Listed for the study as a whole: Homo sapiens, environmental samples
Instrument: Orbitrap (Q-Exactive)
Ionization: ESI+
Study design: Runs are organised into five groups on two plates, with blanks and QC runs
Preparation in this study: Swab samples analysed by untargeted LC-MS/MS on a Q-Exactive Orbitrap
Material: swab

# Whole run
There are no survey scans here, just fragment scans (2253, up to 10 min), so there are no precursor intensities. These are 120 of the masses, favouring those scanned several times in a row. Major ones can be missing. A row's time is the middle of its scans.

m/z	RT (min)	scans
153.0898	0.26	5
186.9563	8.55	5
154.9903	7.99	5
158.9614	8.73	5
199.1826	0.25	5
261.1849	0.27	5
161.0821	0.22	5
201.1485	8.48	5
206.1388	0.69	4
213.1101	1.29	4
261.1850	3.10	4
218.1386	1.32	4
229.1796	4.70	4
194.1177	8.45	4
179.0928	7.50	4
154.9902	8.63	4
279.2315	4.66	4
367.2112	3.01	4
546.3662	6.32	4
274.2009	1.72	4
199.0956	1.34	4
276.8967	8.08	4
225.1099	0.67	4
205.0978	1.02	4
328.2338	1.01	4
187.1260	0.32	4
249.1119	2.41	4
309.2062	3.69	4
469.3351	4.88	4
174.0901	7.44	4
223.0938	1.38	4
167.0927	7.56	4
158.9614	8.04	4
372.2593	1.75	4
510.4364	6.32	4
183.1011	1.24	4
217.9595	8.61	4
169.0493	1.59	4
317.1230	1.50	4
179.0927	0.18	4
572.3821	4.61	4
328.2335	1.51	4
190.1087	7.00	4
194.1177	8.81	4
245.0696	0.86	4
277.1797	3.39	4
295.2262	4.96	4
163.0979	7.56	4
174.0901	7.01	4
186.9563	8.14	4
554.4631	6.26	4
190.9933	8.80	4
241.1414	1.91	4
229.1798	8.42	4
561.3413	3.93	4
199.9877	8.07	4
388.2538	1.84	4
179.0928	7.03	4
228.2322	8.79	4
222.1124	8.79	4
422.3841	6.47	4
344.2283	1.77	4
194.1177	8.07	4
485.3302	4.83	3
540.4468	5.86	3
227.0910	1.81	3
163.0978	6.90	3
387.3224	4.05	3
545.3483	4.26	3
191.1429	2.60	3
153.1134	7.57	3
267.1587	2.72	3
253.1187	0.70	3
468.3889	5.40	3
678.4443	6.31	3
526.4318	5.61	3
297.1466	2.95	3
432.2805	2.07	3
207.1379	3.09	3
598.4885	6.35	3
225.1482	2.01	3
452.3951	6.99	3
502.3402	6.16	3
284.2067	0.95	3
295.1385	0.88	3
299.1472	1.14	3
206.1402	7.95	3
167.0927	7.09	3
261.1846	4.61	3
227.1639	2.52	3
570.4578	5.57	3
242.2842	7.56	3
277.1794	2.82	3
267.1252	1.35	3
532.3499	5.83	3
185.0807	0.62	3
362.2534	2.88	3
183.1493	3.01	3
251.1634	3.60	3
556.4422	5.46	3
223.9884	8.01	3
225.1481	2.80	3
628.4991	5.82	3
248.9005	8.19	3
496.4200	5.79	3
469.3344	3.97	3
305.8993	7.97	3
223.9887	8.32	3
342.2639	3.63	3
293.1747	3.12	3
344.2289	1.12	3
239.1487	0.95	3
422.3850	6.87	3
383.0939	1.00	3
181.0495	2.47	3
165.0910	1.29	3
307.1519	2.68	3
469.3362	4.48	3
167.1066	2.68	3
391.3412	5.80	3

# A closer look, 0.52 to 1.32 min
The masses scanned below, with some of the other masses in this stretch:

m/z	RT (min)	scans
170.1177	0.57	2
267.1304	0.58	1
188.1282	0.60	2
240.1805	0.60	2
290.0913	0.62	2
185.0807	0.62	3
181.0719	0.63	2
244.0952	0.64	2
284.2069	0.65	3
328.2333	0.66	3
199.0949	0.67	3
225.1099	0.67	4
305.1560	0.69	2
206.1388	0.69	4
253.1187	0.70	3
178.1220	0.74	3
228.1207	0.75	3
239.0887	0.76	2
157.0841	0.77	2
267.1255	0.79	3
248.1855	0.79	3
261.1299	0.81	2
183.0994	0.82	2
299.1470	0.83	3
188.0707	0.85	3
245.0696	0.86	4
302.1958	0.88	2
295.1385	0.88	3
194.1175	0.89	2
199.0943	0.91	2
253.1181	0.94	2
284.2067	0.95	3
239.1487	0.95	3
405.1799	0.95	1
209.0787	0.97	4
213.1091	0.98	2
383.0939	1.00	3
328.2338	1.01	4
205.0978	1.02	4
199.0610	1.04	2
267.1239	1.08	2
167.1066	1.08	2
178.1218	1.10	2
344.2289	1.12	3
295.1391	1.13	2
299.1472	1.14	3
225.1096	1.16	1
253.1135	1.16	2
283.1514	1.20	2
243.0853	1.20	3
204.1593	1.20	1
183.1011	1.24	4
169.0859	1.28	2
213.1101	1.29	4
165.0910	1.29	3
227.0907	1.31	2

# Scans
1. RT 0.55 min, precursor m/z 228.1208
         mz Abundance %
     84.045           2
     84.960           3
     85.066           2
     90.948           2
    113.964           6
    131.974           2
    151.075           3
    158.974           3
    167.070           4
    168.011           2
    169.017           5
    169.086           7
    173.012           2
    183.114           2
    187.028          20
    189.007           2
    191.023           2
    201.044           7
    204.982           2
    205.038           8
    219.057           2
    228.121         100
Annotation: Tentative composition C9H19NNaO4+. Another ion of the same compound would help confirm this.

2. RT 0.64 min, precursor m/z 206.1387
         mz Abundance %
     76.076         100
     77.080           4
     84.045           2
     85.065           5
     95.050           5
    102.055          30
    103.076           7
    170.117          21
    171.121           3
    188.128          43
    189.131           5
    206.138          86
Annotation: Putatively Dexpanthenol (C9H19NO4, [M+H]+): CC(C)(CO)C(O)C(=O)NCCCO. Class: Lipids and lipid-like molecules > Fatty Acyls.
Peak assignments: 206.138 = C9H20NO4+ (precursor); 188.128 = C9H18NO3+ (H2O lost); 170.117 = C9H16NO2+ (2 H2O lost); 103.076 = C5H11O2+ (piece *C(O)C(C)(C)CO); 102.055 = C4H8NO2+ (piece *C(=O)NCCCO); 95.050 = C6H7O+; 85.065 = C5H9O+ (C4H11NO3 lost); 84.045 = C4H6NO+; 76.076 = C3H10NO+ (C6H10O3 lost)

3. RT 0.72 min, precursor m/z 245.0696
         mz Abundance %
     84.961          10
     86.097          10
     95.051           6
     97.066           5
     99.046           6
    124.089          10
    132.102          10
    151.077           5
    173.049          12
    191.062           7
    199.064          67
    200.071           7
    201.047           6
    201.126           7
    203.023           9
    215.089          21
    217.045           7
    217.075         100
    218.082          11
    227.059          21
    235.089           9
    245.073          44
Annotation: Likely metal adduct ion. This scan alone may not settle the call. (p = 0.83)

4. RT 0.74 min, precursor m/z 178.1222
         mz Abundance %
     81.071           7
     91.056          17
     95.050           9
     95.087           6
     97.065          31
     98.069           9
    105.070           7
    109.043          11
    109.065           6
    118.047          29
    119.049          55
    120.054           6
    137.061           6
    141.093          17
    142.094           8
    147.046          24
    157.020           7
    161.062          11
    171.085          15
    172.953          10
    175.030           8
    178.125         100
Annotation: Neutral losses: C3H9N to 119.049. Fragments with one fitting formula: 109.065 C7H9O+, 105.070 C8H9+, 97.065 C6H9O+, 95.050 C6H7O+. Formula: undetermined. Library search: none.

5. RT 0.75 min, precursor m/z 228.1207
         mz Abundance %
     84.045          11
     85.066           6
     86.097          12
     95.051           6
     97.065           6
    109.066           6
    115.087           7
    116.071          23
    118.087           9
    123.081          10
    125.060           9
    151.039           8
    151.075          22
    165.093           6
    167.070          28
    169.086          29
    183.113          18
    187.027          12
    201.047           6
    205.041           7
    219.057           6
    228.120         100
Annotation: Appears at about the same time as scan 2, and the two masses fit one molecule, C9H19NO4, as [M+H]+ there and [M+Na]+ here. That would make the ion C9H19NNaO4+.

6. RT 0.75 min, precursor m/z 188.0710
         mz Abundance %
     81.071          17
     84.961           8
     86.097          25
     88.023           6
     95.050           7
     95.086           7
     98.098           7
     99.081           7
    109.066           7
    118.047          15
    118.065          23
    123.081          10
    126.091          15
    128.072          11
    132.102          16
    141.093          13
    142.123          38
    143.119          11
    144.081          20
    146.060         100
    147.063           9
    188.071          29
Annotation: Tentative composition C11H10NO2+.

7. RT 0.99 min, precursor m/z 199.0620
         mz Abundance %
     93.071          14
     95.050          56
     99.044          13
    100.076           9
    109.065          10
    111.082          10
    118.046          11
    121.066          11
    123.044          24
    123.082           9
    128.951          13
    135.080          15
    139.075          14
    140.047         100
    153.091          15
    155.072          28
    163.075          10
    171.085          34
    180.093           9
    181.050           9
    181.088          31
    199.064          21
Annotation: Neutral losses: CO2 to 155.072. Fragments with one fitting formula: 135.080 C9H11O+, 123.044 C7H7O2+, 109.065 C7H9O+, 99.044 C5H7O2+, 95.050 C6H7O+. Formula: undetermined. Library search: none.

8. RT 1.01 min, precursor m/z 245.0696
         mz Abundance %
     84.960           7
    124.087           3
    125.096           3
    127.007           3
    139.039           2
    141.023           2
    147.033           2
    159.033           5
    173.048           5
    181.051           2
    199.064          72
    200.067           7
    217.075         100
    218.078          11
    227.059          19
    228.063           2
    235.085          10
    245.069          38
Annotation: Likely metal adduct ion. (p = 0.85)

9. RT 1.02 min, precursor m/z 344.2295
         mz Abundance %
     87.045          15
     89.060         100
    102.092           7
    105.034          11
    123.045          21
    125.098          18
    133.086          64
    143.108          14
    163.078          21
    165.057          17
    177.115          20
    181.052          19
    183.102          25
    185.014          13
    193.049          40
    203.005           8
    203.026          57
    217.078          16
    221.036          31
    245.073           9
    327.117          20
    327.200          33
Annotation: Tentative composition C14H34NO8+. This scan alone may not settle the call.

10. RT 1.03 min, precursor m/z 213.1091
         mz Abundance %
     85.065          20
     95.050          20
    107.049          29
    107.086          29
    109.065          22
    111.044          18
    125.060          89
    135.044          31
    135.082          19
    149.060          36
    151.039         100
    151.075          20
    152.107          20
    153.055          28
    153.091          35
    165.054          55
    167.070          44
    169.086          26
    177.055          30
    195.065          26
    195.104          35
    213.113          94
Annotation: Fragments with one fitting formula: 153.055 C8H9O3+, 85.065 C5H9O+. Formula: undetermined. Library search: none.

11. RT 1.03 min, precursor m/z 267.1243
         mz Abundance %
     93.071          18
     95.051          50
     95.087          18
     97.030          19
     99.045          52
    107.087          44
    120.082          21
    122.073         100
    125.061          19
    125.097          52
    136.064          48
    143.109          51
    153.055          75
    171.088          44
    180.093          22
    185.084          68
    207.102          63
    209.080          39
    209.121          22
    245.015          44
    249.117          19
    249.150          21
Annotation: Fragments with one fitting formula: 153.055 C8H9O3+. Formula: undetermined. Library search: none.

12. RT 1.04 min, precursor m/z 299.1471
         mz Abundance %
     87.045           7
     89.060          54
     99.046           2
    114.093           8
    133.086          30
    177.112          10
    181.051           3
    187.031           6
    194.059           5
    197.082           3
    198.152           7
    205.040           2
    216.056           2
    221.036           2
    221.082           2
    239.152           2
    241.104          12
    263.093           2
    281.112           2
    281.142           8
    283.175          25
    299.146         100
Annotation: Tentative composition C13H24NaO6+. This scan alone may not settle the call. (p = 0.74).
Peak assignments: 299.146 = C13H24NaO6+ (precursor); 241.104 = C10H18NaO5+ (C3H6O lost); 177.112 = C8H17O4+ (C5H7NaO2 lost); 133.086 = C6H13O3+ (C7H11NaO3 lost); 89.060 = C4H9O2+

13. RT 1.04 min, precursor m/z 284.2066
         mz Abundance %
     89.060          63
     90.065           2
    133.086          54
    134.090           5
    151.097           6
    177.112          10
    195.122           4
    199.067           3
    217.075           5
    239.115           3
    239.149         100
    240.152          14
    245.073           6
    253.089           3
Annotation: [M+NH4]+ of C12H26O6; best candidate, uncertain: 3,6,9,12,15-Pentaoxaheptadecan-1-ol, CCOCCOCCOCCOCCOCCO. (p = 0.54). Likely class: Organooxygen compounds.
Peak assignments: 239.149 = C10H23O6+ (C2H7N lost); 195.122 = C8H19O5+ (C4H11NO lost); 151.097 = C6H15O4+ (C6H15NO2 lost); 133.086 = C6H13O3+; 89.060 = C4H9O2+
Candidates for C12H26O6 [M+NH4]+, with the chance of each: 3,6,9,12,15-Pentaoxaheptadecan-1-ol, CCOCCOCCOCCOCCOCCO, p=54%; something else, p=46%

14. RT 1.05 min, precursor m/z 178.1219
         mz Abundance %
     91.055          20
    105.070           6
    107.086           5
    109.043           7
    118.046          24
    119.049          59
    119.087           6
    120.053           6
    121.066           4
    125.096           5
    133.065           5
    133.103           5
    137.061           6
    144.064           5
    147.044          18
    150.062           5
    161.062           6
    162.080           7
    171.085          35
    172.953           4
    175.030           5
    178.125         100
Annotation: Neutral losses: C3H9N to 119.049. Fragments with one fitting formula: 125.096 C8H13O+, 107.086 C8H11+, 105.070 C8H9+, 91.055 C7H7+. Often a marker: 91.055 (benzyl or tropylium); isomers are possible. Formula: undetermined. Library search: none.

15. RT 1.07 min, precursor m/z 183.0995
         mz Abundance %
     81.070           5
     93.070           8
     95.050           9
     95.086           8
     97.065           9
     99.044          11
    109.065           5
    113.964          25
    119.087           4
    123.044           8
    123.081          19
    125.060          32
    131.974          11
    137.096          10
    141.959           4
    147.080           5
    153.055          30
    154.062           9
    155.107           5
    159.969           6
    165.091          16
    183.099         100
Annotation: Fragments with one fitting formula: 155.107 C9H15O2+, 125.060 C7H9O2+, 123.044 C7H7O2+, 109.065 C7H9O+. Formula: undetermined. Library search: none.

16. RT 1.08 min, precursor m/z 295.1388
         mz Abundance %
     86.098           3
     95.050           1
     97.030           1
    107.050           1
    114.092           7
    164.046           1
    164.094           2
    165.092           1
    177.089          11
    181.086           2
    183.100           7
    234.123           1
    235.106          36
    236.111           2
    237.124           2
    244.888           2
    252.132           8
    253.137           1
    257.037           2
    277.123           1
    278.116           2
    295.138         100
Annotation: Tentative composition C11H20N4NaO4+. (p = 0.64).
Peak assignments: 295.138 = C11H20N4NaO4+ (precursor); 252.132 = C10H19N3NaO3+ (HNCO lost); 235.106 = C10H16N2NaO3+ (CH4N2O lost); 183.100 = C8H16NaO3+ (C3H4N4O lost); 177.089 = C9H14NaO2+ (C2H6N4O2 lost); 114.092 = C6H12NO+ (C5H8N3NaO3 lost)

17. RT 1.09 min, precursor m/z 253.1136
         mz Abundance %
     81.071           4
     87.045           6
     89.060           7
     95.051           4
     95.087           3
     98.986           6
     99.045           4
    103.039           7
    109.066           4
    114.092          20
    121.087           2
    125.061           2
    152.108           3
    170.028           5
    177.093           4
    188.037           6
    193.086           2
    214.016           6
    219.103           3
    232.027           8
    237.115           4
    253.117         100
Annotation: Fragments with one fitting formula: 114.092 C6H12NO+. Formula: undetermined. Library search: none.

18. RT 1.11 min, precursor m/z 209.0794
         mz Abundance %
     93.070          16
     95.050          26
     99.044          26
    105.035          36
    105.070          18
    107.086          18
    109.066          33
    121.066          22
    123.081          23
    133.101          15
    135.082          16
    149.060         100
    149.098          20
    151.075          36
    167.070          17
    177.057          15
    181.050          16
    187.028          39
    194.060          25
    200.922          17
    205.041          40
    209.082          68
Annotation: Neutral losses: C2H2O to 167.070, C2H4O2 to 149.060. Fragments with one fitting formula: 133.101 C10H13+, 107.086 C8H11+, 105.070 C8H9+, 99.044 C5H7O2+, 95.050 C6H7O+, 93.070 C7H9+. Formula: undetermined. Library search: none.

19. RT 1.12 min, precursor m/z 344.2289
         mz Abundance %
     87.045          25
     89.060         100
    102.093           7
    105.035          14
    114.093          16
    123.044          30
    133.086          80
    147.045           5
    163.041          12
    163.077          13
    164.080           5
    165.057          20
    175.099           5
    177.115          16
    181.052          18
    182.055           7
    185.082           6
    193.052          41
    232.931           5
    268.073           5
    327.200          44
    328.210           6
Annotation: Likely heptaethylene glycol, OCCOCCOCCOCCOCCOCCOCCO (C14H30O8, [M+NH4]+). (p = 0.77).
Peak assignments: 327.200 = C14H31O8+ (NH3 lost); 177.115 = C11H15NO+•; 147.045 = C9H7O2+; 133.086 = C6H13O3+ (piece *CCOCCOCCO); 123.044 = C7H7O2+; 89.060 = C4H9O2+ (piece *CCOCCO); 87.045 = C4H7O2+
Candidates for C14H30O8 [M+NH4]+, with the chance of each: heptaethylene glycol, OCCOCCOCCOCCOCCOCCOCCO, p=77%; something else, p=23%

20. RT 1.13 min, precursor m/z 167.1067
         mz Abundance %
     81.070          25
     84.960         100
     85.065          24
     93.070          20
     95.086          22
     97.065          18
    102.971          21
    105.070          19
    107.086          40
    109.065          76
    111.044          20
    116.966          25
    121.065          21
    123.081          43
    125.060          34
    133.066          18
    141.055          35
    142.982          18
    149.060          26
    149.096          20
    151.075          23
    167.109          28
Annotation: C10H15O2+; most likely C10H14O2 as [M+H]+. No structure assigned. (p = 0.91).
Peak assignments: 151.075 = C9H11O2+ (CH4 lost); 149.096 = C10H13O+ (H2O lost); 125.060 = C7H9O2+ (C3H6 lost); 121.065 = C8H9O+ (C2H6O lost); 111.044 = C6H7O2+ (C4H8 lost); 109.065 = C7H9O+ (C3H6O lost); 107.086 = C8H11+ (C2H4O2 lost); 105.070 = C8H9+ (C2H6O2 lost); 97.065 = C6H9O+ (C4H6O lost); 95.086 = C7H11+ (C3H4O2 lost); 93.070 = C7H9+ (C3H6O2 lost); 85.065 = C5H9O+ (C5H6O lost); 81.070 = C6H9+ (C4H6O2 lost)

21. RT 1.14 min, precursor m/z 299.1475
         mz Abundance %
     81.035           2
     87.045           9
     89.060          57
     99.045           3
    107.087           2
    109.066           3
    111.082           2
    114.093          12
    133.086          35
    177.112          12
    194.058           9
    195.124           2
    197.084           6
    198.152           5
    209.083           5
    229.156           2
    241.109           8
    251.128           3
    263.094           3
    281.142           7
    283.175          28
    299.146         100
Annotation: Tentative composition C13H24NaO6+. This scan alone may not settle the call. (p = 0.72).
Peak assignments: 299.146 = C13H24NaO6+ (precursor); 177.112 = C8H17O4+ (C5H7NaO2 lost); 133.086 = C6H13O3+ (C7H11NaO3 lost); 89.060 = C4H9O2+

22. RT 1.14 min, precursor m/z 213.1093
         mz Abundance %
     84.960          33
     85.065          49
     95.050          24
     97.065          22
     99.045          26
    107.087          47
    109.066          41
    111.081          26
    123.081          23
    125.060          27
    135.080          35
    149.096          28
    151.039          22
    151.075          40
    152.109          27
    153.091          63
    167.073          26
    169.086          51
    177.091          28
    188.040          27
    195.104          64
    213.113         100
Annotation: Fragments with one fitting formula: 85.065 C5H9O+. Formula: undetermined. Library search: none.

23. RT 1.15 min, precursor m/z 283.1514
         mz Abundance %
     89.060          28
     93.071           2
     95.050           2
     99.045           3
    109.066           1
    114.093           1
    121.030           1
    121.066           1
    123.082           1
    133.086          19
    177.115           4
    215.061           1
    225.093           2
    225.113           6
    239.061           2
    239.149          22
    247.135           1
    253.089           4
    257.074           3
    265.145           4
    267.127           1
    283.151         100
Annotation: Tentative composition C13H24NaO5+. This scan alone may not settle the call. (p = 0.71).
Peak assignments: 283.151 = C13H24NaO5+ (precursor); 133.086 = C6H13O3+ (C7H11NaO2 lost); 89.060 = C4H9O2+ (C9H15NaO3 lost)

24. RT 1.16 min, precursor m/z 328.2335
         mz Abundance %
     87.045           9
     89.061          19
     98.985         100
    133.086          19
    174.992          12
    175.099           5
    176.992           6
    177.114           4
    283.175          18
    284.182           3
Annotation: Tentative composition C14H34NO7+. This scan alone may not settle the call. Some main peaks are unassigned, so the spectrum may be mixed.

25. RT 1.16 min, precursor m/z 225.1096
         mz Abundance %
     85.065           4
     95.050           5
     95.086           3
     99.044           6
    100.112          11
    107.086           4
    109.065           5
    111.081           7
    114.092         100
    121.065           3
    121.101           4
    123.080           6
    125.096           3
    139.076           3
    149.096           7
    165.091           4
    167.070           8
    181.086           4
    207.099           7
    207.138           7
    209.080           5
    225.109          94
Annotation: Tentative composition C10H18NaO4+. Some main peaks are unassigned, so the spectrum may be mixed.

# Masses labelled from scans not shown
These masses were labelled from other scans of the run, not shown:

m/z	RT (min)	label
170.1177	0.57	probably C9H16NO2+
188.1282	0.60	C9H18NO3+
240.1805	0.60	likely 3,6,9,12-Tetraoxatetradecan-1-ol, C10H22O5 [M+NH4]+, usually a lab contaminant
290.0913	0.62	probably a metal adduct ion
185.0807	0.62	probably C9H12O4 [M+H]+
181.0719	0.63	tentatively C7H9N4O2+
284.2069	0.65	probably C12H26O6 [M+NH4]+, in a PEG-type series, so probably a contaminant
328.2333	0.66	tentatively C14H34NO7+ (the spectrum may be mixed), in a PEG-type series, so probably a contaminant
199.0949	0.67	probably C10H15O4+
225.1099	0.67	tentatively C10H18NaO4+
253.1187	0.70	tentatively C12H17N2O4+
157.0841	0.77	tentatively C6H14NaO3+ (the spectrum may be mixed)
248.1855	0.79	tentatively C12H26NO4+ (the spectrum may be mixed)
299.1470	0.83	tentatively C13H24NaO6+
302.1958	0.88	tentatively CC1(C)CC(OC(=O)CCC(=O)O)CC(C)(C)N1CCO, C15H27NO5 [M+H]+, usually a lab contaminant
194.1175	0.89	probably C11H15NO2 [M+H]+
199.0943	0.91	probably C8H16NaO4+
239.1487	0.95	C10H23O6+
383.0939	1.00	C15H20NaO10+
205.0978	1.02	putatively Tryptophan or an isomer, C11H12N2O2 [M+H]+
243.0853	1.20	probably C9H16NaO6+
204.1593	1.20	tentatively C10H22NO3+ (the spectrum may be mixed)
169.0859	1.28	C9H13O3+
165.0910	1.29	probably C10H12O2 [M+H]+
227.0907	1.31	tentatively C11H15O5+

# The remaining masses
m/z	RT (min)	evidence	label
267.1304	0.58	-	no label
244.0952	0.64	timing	probably [M+K]+ of the molecule that gives 206.1388 (putatively Dexpanthenol)
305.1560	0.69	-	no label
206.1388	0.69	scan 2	putatively Dexpanthenol, C9H19NO4 [M+H]+
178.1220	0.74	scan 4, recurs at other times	no label (perhaps background, or a peak's tail)
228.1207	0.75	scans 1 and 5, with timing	probably [M+Na]+ of the molecule that gives 206.1388 (putatively Dexpanthenol)
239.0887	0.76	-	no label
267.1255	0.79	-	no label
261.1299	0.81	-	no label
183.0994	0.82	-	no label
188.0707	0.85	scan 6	tentatively C11H10NO2+
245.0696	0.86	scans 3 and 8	probably a metal adduct ion
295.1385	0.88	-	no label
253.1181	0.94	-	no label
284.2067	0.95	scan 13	tentatively 3,6,9,12,15-Pentaoxaheptadecan-1-ol, C12H26O6 [M+NH4]+, usually a lab contaminant
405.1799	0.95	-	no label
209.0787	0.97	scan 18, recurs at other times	no label (perhaps background, or a peak's tail)
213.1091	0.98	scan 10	no label
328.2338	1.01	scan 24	tentatively C14H34NO7+ (the spectrum may be mixed), in a PEG-type series, so probably a contaminant
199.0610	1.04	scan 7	no label
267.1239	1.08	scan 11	no label
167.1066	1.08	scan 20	probably C10H14O2 [M+H]+
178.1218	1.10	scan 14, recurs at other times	no label (perhaps background, or a peak's tail)
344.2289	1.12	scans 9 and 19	likely heptaethylene glycol, C14H30O8 [M+NH4]+, usually a lab contaminant
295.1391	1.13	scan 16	tentatively C11H20N4NaO4+
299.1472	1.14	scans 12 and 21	tentatively C13H24NaO6+
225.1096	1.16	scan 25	tentatively C10H18NaO4+ (the spectrum may be mixed)
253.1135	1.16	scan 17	no label
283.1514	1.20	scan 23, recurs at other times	tentatively C13H24NaO5+ (perhaps background, or a peak's tail)
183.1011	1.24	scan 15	no label
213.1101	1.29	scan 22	no label

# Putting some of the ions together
- At 0.69 min, 3 masses probably come from one molecule, putatively Dexpanthenol (C9H19NO4): 206.1388 [M+H]+, 228.1207 [M+Na]+ and 244.0952 [M+K]+.